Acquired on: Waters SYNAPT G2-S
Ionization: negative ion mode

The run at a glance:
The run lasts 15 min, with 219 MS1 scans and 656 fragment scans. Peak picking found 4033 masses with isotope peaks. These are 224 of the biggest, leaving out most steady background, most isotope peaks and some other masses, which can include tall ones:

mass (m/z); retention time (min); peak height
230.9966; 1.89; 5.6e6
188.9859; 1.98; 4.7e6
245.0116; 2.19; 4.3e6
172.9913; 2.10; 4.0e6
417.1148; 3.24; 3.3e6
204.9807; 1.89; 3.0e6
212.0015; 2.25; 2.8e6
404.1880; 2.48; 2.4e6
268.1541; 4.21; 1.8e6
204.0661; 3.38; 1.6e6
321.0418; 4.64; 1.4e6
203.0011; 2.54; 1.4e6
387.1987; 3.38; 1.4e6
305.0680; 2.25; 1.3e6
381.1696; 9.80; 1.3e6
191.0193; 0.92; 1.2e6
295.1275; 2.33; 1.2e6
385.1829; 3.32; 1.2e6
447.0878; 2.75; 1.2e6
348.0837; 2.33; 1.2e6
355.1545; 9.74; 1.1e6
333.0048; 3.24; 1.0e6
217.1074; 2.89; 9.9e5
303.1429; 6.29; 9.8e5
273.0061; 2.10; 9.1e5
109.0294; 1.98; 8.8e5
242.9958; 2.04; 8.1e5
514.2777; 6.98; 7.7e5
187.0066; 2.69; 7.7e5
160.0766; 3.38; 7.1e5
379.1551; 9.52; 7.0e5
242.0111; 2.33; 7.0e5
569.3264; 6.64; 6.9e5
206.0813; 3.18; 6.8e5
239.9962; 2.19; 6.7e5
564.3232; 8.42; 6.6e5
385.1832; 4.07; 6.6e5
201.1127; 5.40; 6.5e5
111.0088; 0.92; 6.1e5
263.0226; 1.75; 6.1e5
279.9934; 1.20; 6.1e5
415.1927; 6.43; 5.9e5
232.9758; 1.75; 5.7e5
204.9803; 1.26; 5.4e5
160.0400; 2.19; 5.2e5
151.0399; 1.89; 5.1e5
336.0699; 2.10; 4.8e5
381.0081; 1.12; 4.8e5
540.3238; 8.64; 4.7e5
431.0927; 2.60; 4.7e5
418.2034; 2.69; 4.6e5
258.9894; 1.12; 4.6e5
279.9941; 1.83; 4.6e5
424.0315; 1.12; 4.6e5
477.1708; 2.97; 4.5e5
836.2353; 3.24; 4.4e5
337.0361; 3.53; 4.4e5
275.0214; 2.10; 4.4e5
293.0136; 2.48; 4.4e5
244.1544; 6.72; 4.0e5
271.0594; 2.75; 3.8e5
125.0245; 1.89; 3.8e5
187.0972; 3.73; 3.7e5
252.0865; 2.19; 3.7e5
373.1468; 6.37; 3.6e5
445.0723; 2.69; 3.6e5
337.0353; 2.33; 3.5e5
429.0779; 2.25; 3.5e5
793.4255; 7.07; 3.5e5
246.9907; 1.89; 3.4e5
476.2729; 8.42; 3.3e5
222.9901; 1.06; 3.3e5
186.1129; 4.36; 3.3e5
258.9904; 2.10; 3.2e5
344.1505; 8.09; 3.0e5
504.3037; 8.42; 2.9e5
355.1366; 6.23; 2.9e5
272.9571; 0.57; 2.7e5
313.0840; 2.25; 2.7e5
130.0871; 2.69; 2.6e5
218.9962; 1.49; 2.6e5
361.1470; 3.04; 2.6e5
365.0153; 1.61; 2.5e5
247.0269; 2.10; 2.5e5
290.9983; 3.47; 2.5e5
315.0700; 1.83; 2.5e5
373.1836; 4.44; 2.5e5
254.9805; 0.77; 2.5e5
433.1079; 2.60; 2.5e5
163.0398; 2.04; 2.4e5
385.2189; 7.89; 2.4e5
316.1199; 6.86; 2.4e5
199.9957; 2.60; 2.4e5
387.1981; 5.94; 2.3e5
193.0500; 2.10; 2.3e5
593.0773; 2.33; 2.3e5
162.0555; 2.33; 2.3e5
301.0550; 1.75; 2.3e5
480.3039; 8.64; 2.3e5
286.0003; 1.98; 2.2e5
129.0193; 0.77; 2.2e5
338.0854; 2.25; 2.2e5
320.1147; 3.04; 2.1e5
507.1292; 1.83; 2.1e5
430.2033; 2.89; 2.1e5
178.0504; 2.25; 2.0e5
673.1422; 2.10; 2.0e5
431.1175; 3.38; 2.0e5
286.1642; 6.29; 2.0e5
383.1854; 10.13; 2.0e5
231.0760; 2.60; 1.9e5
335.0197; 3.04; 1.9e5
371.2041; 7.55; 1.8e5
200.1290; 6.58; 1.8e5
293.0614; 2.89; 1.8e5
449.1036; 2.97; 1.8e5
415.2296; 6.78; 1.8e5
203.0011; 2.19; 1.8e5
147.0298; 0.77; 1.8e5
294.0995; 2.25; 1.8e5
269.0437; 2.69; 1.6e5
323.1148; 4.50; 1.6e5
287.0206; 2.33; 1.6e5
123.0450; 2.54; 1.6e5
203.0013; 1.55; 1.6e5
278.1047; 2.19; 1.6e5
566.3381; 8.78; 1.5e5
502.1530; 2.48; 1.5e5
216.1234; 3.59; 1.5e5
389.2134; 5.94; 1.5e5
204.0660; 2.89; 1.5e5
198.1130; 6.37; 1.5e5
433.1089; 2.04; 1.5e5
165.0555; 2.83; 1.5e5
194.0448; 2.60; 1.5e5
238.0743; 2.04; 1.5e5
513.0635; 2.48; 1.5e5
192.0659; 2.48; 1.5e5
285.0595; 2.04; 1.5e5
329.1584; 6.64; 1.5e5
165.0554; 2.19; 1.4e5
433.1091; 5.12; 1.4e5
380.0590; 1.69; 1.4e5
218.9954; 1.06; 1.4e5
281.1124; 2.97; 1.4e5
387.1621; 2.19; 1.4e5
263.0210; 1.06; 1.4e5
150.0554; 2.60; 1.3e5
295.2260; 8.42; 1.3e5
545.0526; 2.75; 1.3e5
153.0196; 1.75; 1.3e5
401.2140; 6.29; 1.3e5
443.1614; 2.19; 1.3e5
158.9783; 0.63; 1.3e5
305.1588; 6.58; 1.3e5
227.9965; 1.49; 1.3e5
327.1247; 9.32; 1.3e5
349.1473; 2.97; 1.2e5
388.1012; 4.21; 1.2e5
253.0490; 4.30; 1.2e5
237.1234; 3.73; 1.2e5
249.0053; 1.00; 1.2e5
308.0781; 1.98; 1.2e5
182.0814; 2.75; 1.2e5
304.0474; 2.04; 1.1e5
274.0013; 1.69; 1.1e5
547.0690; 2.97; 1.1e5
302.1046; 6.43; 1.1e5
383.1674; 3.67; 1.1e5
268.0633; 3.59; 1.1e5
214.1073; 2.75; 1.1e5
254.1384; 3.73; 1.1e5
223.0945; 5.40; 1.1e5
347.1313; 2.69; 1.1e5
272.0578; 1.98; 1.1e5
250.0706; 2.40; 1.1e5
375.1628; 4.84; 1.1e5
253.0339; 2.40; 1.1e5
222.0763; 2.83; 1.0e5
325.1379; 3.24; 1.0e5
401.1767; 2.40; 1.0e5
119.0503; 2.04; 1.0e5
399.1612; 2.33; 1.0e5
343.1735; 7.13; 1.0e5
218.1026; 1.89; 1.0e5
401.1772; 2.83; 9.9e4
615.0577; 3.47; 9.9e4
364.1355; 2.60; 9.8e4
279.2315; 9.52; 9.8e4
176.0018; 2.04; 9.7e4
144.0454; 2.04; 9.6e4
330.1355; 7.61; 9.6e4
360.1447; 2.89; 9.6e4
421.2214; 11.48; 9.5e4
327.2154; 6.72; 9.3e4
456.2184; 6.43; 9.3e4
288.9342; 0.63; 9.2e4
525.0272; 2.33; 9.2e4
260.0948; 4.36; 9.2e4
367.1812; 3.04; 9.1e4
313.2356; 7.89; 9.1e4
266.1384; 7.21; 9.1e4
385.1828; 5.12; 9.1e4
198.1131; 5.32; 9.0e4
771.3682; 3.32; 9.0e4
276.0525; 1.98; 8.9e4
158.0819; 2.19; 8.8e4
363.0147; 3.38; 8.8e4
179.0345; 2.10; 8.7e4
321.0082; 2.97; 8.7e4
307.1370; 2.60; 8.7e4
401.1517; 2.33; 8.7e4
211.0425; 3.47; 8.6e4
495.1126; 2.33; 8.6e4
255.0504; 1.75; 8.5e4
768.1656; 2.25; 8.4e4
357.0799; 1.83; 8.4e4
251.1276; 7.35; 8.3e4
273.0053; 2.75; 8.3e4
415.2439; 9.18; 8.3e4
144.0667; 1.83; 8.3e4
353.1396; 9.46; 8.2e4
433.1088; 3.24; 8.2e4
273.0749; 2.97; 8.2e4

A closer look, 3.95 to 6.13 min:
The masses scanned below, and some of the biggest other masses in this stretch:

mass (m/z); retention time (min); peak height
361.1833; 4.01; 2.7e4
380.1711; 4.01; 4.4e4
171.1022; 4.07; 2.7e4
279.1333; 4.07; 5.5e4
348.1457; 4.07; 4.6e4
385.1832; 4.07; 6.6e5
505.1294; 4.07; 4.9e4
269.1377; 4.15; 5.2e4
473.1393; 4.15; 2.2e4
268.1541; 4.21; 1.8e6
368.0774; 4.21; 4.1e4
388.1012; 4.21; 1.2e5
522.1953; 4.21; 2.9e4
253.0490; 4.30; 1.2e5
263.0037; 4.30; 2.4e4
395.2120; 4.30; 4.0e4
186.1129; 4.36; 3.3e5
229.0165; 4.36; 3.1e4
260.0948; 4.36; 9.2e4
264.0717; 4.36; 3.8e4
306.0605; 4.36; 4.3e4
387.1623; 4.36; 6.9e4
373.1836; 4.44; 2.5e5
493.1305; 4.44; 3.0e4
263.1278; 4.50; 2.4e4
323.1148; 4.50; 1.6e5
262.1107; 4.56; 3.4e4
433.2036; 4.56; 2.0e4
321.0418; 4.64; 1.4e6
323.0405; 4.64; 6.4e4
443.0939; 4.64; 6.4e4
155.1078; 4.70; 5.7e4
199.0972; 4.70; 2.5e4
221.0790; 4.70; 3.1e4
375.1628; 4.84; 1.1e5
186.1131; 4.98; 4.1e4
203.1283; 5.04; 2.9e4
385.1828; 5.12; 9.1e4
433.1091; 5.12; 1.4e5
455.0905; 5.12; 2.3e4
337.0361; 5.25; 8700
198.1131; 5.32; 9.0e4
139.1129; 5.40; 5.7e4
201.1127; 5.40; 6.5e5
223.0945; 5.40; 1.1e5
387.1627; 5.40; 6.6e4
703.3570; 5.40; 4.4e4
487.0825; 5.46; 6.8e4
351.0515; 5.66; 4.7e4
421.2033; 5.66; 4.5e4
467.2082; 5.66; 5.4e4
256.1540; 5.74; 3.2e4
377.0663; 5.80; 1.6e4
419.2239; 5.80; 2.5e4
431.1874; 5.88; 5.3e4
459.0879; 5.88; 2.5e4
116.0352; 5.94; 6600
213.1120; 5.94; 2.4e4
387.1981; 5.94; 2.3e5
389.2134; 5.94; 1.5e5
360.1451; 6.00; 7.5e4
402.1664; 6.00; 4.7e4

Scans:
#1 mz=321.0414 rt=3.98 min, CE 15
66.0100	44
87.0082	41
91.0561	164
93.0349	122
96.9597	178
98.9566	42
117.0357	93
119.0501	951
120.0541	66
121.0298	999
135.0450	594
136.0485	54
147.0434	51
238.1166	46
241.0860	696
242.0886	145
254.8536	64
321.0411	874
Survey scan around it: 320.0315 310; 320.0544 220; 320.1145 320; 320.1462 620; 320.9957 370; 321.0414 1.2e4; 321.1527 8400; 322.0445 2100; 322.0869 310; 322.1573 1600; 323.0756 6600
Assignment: [M-H]- of C15H14O6S; a weak lead is O=S(=O)(O)Oc1ccc(C2COc3cc(O)ccc3C2)cc1 or something close to it. (p = 0.51).
Peaks: 321.0411 precursor | 241.0860 C15H13O3- | 135.0450 C8H7O2- | 121.0298 C7H5O2- | 119.0501 C8H7O- | 117.0357 C8H5O- | 96.9597 HO4S- | 93.0349 C6H5O- | 91.0561 C7H7- | 87.0082 C3H3O3-
Chance of each structure for C15H14O6S [M-H]-: O=S(=O)(O)Oc1ccc(C2COc3cc(O)ccc3C2)cc1 13% | O=S(=O)(O)Oc1ccc2c(c1)OC(c1ccc(O)cc1)CC2 (in silico) 5% | O=S(=O)(O)Oc1ccc(C2CCc3ccc(O)cc3O2)cc1 (in silico) 4% | not listed 78%

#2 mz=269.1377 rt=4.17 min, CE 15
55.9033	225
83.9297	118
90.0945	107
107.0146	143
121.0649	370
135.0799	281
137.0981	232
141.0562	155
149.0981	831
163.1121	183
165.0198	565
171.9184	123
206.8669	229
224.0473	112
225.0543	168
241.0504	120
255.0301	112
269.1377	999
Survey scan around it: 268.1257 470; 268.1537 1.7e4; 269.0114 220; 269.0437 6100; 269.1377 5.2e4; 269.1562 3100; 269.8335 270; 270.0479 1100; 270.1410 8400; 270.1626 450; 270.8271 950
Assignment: Candidate ion formulas, none certain: C14H21O5- 0.19.

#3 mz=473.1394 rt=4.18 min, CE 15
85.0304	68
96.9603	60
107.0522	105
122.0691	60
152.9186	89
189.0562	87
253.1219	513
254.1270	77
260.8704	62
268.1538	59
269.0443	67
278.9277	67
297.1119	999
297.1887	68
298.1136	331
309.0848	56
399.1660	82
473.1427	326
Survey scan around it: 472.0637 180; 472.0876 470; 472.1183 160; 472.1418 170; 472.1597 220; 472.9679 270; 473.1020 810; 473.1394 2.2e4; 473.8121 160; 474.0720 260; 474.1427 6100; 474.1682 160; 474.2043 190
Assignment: Candidate ion formulas, none certain: C23H25N2O7S- 0.13.

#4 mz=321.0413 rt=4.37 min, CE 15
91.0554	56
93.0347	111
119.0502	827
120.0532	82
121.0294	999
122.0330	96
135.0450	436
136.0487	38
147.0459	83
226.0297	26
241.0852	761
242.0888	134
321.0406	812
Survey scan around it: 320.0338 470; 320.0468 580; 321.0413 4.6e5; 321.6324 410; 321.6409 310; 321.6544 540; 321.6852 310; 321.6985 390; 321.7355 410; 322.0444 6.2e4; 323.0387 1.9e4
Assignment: Candidate ion formulas, none certain: C10H15N2O6P2- 0.11; C10H13N2O8S- 0.10. Mass differences fit SO3 to 241.0852.

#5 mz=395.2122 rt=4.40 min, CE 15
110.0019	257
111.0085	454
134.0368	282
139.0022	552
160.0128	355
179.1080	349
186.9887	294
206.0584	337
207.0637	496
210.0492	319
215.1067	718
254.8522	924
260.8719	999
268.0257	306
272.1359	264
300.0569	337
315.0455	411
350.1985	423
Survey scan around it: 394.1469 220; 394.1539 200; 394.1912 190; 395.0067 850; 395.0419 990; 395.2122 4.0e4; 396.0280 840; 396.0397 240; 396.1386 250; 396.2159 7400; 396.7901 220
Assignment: Unassigned.

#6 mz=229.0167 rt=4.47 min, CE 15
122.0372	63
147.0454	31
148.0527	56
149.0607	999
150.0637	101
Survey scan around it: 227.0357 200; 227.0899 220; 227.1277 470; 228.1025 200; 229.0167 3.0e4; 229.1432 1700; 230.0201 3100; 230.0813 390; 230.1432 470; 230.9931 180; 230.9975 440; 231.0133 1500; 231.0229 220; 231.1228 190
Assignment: Likely formula C9H10O5S ([M-H]-, ion C9H9O5S-). (p = 0.99). Class: Organic sulfuric acids and derivatives.
Peaks: 149.0607 C9H9O2-
Chance of each structure for C9H10O5S [M-H]-: [2-hydroxy-5-(prop-2-en-1-yl)phenyl]oxidanesulfonic acid, C=CCc1ccc(O)c(OS(=O)(=O)O)c1 17% | 4-allylpyrocatechol sulfate, C=CCc1ccc(OS(=O)(=O)O)c(O)c1 14% | not listed 69%

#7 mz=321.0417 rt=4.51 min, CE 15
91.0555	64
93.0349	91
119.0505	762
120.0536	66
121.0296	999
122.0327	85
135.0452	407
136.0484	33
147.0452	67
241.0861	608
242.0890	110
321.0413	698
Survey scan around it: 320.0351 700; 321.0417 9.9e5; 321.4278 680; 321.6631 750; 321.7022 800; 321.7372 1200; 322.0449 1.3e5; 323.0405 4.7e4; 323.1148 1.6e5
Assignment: [M-H]- of C15H14O6S; a weak lead is O=S(=O)(O)Oc1ccc(C2COc3cc(O)ccc3C2)cc1 or something close to it. (p = 0.51).
Peaks: 321.0413 precursor | 241.0861 C15H13O3- | 147.0452 C9H7O2- | 135.0452 C8H7O2- | 121.0296 C7H5O2- | 119.0505 C8H7O- | 93.0349 C6H5O- | 91.0555 C7H7-
Chance of each structure for C15H14O6S [M-H]-: O=S(=O)(O)Oc1ccc(C2COc3cc(O)ccc3C2)cc1 13% | O=S(=O)(O)Oc1ccc2c(c1)OC(c1ccc(O)cc1)CC2 (in silico) 5% | O=S(=O)(O)Oc1ccc(C2CCc3ccc(O)cc3O2)cc1 (in silico) 4% | not listed 78%

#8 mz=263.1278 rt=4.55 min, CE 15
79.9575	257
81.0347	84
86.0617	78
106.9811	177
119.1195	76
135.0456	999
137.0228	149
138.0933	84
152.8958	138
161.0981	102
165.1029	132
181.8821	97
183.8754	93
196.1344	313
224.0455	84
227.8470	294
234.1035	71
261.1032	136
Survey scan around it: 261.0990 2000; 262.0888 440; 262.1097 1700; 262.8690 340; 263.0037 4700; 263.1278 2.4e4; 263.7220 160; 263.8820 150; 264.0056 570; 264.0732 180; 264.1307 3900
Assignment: The ion is C15H19O4-. This scan alone may not settle the call.

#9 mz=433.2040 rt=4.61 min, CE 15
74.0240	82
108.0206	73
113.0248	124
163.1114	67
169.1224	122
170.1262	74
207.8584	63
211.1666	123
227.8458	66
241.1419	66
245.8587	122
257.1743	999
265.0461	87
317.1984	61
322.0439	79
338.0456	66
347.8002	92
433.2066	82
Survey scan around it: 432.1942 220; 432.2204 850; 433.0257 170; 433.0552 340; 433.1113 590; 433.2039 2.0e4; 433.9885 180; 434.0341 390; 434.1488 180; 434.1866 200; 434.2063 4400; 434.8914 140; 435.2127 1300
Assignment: Best ion formula, uncertain: C20H33O10-. This ion alone may not settle the call. (p = 0.57).
Peaks: 433.2066 precursor | 317.1984 C16H29O6- | 257.1743 C14H25O4- | 169.1224 C10H17O2- | 163.1114 C11H15O- | 113.0248 C5H5O3-

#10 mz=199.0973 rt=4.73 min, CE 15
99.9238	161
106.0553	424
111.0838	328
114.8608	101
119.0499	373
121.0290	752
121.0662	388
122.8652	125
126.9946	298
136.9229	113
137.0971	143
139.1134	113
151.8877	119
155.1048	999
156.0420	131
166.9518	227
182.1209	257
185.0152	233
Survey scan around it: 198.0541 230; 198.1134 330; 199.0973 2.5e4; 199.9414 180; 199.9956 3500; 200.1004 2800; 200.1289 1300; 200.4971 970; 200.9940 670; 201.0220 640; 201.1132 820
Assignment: Best ion formula, uncertain: C10H15O4-. This spectrum alone may not be enough to confirm it.

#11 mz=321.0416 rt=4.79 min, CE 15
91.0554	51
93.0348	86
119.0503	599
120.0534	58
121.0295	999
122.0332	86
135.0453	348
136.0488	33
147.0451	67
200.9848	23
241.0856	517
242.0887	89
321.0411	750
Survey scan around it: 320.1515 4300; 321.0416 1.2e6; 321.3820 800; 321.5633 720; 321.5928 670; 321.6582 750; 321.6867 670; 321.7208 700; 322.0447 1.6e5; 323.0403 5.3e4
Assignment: [M-H]- of C15H14O6S; a weak lead is O=S(=O)(O)Oc1ccc(C2COc3cc(O)ccc3C2)cc1 or something close to it. (p = 0.52).
Peaks: 321.0411 precursor | 241.0856 C15H13O3- | 147.0451 C9H7O2- | 135.0453 C8H7O2- | 121.0295 C7H5O2- | 119.0503 C8H7O- | 93.0348 C6H5O- | 91.0554 C7H7-
Chance of each structure for C15H14O6S [M-H]-: O=S(=O)(O)Oc1ccc(C2COc3cc(O)ccc3C2)cc1 29% | O=S(=O)(O)Oc1ccc(C2CCc3ccc(O)cc3O2)cc1 (in silico) 3% | not listed 68%

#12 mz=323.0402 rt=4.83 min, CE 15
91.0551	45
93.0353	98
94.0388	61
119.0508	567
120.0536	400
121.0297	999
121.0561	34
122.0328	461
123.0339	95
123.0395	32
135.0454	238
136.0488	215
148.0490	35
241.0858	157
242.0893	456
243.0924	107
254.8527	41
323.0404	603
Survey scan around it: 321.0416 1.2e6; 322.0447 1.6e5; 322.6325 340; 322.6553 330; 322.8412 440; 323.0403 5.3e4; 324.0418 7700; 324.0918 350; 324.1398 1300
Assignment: Likely formula C15H14O6S ([M-H]-, ion C15H13O6S-). The selected precursor is its M+2 isotope peak. (p = 0.79)

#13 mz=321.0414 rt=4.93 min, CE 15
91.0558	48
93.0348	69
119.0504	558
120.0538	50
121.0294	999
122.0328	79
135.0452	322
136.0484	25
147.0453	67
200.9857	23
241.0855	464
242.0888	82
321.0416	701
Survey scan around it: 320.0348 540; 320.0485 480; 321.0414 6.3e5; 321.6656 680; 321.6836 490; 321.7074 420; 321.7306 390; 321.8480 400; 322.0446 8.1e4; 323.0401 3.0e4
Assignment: [M-H]- of C15H14O6S; a weak lead is O=S(=O)(O)Oc1ccc(C2COc3cc(O)ccc3C2)cc1 or something close to it. (p = 0.51).
Peaks: 321.0416 precursor | 241.0855 C15H13O3- | 147.0453 C9H7O2- | 135.0452 C8H7O2- | 121.0294 C7H5O2- | 119.0504 C8H7O- | 93.0348 C6H5O- | 91.0558 C7H7-
Chance of each structure for C15H14O6S [M-H]-: O=S(=O)(O)Oc1ccc(C2COc3cc(O)ccc3C2)cc1 13% | O=S(=O)(O)Oc1ccc2c(c1)OC(c1ccc(O)cc1)CC2 (in silico) 5% | O=S(=O)(O)Oc1ccc(C2CCc3ccc(O)cc3O2)cc1 (in silico) 4% | not listed 78%

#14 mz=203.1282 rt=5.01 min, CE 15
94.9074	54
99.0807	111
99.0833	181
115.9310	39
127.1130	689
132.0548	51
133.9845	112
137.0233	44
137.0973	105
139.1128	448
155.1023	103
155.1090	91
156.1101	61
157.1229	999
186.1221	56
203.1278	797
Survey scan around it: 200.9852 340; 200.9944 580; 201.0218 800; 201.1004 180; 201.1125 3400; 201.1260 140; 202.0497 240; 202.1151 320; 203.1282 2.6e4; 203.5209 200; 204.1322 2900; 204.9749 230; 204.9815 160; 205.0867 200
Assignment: The ion is C10H19O4-. (p = 0.95).
Peaks: 203.1278 precursor | 157.1229 C9H17O2- | 155.1090 C9H15O2- | 139.1128 C9H15O- | 137.0973 C9H13O- | 127.1130 C8H15O- | 99.0807 C6H11O-

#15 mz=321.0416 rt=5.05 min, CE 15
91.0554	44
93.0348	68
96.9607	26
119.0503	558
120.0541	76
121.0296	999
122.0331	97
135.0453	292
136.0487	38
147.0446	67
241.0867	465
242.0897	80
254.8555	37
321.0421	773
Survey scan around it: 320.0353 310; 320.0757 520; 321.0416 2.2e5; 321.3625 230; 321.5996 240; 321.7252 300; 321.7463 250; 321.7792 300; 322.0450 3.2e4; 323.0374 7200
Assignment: [M-H]- of C15H14O6S; a weak lead is O=S(=O)(O)Oc1ccc(C2COc3cc(O)ccc3C2)cc1 or something close to it. (p = 0.51).
Peaks: 321.0421 precursor | 241.0867 C15H13O3- | 147.0446 C9H7O2- | 135.0453 C8H7O2- | 121.0296 C7H5O2- | 119.0503 C8H7O- | 93.0348 C6H5O- | 91.0554 C7H7-
Chance of each structure for C15H14O6S [M-H]-: O=S(=O)(O)Oc1ccc(C2COc3cc(O)ccc3C2)cc1 13% | O=S(=O)(O)Oc1ccc2c(c1)OC(c1ccc(O)cc1)CC2 (in silico) 5% | O=S(=O)(O)Oc1ccc(C2CCc3ccc(O)cc3O2)cc1 (in silico) 4% | not listed 78%

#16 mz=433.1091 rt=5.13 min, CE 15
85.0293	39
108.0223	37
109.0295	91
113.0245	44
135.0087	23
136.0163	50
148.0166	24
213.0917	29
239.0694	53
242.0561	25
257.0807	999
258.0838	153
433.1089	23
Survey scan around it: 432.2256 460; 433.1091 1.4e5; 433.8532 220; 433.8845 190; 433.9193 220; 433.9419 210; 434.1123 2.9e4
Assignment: Candidate ion formulas, none certain: C16H21N2O12- 0.42.

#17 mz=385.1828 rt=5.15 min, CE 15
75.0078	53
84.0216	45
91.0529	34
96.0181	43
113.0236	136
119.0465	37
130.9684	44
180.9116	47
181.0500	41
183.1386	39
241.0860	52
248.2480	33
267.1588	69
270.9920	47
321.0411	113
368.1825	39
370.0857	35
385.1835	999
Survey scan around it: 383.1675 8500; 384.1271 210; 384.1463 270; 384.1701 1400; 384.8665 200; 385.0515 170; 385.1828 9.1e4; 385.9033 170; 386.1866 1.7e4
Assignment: No confident match or formula.

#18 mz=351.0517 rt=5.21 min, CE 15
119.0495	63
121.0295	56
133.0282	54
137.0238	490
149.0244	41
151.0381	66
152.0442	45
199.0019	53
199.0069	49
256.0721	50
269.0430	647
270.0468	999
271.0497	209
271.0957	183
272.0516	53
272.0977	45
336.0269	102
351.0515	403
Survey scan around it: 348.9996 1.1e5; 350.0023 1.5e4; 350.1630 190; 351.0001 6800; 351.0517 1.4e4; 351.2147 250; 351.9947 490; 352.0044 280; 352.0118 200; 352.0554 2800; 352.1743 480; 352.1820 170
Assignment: Best ion formula, uncertain: C19H11O7-.

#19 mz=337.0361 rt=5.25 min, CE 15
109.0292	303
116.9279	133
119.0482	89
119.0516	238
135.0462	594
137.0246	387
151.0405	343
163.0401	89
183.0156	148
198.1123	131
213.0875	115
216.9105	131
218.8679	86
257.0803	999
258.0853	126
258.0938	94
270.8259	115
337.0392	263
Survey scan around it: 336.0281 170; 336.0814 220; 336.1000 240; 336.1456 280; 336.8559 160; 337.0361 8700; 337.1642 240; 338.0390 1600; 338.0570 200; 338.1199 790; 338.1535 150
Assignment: Likely formula C15H14O7S ([M-H]-, ion C15H13O7S-). This scan alone may not settle the call. (p = 0.89).
Peaks: 337.0392 precursor | 257.0803 C15H13O4- | 163.0401 C9H7O3- | 151.0405 C8H7O3- | 137.0246 C7H5O3- | 135.0462 C8H7O2- | 119.0516 C8H7O- | 109.0292 C6H5O2-

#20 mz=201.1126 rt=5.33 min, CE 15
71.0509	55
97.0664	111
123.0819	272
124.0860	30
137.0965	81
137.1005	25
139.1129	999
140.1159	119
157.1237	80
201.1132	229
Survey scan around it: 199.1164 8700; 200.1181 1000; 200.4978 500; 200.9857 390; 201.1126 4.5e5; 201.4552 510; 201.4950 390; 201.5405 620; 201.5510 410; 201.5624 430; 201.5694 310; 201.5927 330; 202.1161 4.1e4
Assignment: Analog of Azelaic acid (O=C(O)CCCCCCCC(=O)O); mass difference +14.0157, +CH2. (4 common, 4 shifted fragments) Formula C10H18O4, [M-H]-. Reads as one more CH2 (methylated form or homolog). The formula is firmer than the structure.
Peaks: 201.1132 precursor | 157.1237 C9H17O2- | 139.1129 C9H15O- | 137.0965 C9H13O- | 123.0819 C8H11O- | 97.0664 C6H9O- | 71.0509 C4H7O-

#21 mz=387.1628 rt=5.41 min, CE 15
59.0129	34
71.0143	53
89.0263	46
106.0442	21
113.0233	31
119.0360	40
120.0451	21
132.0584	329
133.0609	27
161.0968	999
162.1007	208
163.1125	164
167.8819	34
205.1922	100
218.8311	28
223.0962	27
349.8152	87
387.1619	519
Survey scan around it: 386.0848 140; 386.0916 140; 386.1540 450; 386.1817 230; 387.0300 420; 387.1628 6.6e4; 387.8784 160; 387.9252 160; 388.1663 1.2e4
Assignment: Candidate ion formulas, none certain: C13H27N2O11- 0.25.

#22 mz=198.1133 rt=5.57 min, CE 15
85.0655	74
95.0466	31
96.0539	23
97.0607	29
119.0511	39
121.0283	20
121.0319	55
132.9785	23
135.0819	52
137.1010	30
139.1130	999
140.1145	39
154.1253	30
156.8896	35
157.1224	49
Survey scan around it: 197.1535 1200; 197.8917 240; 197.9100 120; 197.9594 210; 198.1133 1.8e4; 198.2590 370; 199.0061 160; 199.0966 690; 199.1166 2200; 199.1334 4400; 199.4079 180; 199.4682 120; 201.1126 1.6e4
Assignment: Best ion formula, uncertain: C10H16NO3-. (p = 0.61).
Peaks: 139.1130 C9H15O- | 135.0819 C9H11O- | 85.0655 C5H9O-

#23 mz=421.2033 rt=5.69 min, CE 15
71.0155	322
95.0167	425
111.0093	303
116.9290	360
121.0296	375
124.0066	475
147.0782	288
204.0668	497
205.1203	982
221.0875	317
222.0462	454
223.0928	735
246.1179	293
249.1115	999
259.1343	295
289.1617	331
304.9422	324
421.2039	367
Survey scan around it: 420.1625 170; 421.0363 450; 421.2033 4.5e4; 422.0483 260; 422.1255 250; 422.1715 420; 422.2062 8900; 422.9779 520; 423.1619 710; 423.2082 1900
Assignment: Mass differences fit C5H8O4 to 289.1617.

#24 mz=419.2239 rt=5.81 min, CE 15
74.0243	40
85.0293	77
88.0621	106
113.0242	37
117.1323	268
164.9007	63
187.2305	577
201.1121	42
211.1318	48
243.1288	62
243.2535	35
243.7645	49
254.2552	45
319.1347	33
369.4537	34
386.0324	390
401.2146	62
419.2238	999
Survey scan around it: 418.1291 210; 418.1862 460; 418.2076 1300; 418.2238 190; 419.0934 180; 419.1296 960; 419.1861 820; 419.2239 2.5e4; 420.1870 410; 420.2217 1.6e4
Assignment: Mass differences fit H2O to 401.2146.

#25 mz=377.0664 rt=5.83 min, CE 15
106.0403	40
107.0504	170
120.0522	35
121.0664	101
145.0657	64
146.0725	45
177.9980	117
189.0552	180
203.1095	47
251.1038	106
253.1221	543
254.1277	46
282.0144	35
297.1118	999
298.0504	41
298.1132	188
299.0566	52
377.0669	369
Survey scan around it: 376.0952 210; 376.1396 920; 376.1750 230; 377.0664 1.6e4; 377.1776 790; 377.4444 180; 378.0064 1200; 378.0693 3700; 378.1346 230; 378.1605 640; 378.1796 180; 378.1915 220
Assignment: Likely formula C18H18O7S ([M-H]-, ion C18H17O7S-). (p = 0.90).
Peaks: 377.0669 precursor | 299.0566 C16H11O6- | 297.1118 C18H17O4- | 253.1221 C17H17O2- | 189.0552 C11H9O3- | 145.0657 C10H9O- | 121.0664 C8H9O- | 107.0504 C7H7O-
Chance of each structure for C18H18O7S [M-H]-: Enterolactone 3''-sulfate, O=C1OCC(Cc2cccc(OS(=O)(=O)O)c2)C1Cc1cccc(O)c1 39% | Enterolactone 3'-sulfate, O=C1OCC(Cc2cccc(O)c2)C1Cc1cccc(OS(=O)(=O)O)c1 33% | not listed 28%

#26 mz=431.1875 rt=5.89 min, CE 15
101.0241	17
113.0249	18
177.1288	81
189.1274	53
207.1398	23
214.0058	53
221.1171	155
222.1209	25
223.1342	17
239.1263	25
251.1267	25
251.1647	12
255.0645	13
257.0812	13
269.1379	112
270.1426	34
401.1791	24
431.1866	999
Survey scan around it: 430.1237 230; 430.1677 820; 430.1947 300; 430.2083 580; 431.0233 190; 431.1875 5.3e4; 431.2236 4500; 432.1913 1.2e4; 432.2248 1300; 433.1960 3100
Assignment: Mass differences fit CH2O to 401.1791, C6H12O6 to 251.1267.

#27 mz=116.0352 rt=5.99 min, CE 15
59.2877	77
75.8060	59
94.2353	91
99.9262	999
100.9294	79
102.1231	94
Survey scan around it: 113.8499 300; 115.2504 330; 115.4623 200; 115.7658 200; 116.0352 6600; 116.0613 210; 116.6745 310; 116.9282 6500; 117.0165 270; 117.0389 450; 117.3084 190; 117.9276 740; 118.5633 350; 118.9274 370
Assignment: Best ion formula, uncertain: C4H6NO3-. Much of the strong signal is not assigned to this ion. The spectrum may be mixed.

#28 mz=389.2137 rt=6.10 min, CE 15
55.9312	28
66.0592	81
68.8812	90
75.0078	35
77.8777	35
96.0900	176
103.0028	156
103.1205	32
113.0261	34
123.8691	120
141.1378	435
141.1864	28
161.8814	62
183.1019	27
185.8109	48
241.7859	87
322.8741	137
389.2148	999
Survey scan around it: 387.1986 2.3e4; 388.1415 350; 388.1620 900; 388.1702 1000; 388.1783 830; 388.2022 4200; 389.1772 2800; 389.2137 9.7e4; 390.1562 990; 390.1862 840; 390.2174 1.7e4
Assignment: Unknown.

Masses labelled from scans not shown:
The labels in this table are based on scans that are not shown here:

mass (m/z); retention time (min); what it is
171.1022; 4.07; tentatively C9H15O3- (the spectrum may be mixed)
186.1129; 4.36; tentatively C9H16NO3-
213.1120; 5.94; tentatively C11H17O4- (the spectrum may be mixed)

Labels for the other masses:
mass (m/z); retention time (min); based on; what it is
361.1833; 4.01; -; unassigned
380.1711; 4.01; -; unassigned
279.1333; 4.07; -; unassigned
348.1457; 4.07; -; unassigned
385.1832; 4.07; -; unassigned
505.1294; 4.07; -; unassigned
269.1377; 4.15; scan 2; unassigned
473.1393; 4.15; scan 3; unassigned
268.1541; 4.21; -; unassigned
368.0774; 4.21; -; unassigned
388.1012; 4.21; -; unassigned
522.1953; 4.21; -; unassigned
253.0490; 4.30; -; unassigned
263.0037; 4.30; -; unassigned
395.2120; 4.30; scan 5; unassigned
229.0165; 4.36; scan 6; probably C9H10O5S [M-H]-
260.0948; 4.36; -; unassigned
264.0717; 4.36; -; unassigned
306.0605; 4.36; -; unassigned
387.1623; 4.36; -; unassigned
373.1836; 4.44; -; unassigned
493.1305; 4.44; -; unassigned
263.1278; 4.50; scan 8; probably C15H19O4-
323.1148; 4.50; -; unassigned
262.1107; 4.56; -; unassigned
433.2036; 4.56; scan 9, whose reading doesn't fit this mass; unassigned
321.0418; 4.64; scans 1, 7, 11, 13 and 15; tentatively O=S(=O)(O)Oc1ccc(C2COc3cc(O)ccc3C2)cc1 or an isomer, C15H14O6S [M-H]-
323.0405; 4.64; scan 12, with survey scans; probably an isotope peak of 321.0418
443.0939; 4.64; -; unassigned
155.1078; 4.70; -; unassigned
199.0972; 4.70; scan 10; tentatively C10H15O4-
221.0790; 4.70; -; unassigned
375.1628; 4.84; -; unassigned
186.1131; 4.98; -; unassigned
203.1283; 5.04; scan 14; C10H19O4-
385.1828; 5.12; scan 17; unassigned
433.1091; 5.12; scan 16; unassigned
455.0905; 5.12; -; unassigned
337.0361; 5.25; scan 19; probably C15H14O7S [M-H]-
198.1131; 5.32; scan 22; tentatively C10H16NO3-
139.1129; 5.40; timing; probably an in-source fragment of the molecule that gives 201.1127 (C10H18O4)
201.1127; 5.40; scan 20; probably C10H18O4 [M-H]-
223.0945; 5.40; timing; probably [M+Na-2H]- of the molecule that gives 201.1127 (C10H18O4)
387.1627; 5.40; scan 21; unassigned
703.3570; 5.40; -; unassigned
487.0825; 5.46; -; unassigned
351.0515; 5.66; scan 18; tentatively C19H11O7-
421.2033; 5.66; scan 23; unassigned
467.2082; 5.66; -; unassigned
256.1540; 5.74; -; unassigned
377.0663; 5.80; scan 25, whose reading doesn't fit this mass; unassigned
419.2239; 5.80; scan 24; unassigned
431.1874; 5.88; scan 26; unassigned
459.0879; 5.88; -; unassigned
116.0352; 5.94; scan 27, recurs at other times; tentatively C4H6NO3- (the spectrum may be mixed) (perhaps background, or a peak's tail)
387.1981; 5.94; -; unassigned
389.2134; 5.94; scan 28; unassigned
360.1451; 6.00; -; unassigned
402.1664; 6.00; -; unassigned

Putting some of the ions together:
- At 5.40 min, 3 masses probably come from one molecule, C10H18O4: 201.1127 [M-H]-, 223.0945 [M+Na-2H]- and 139.1129 fragment.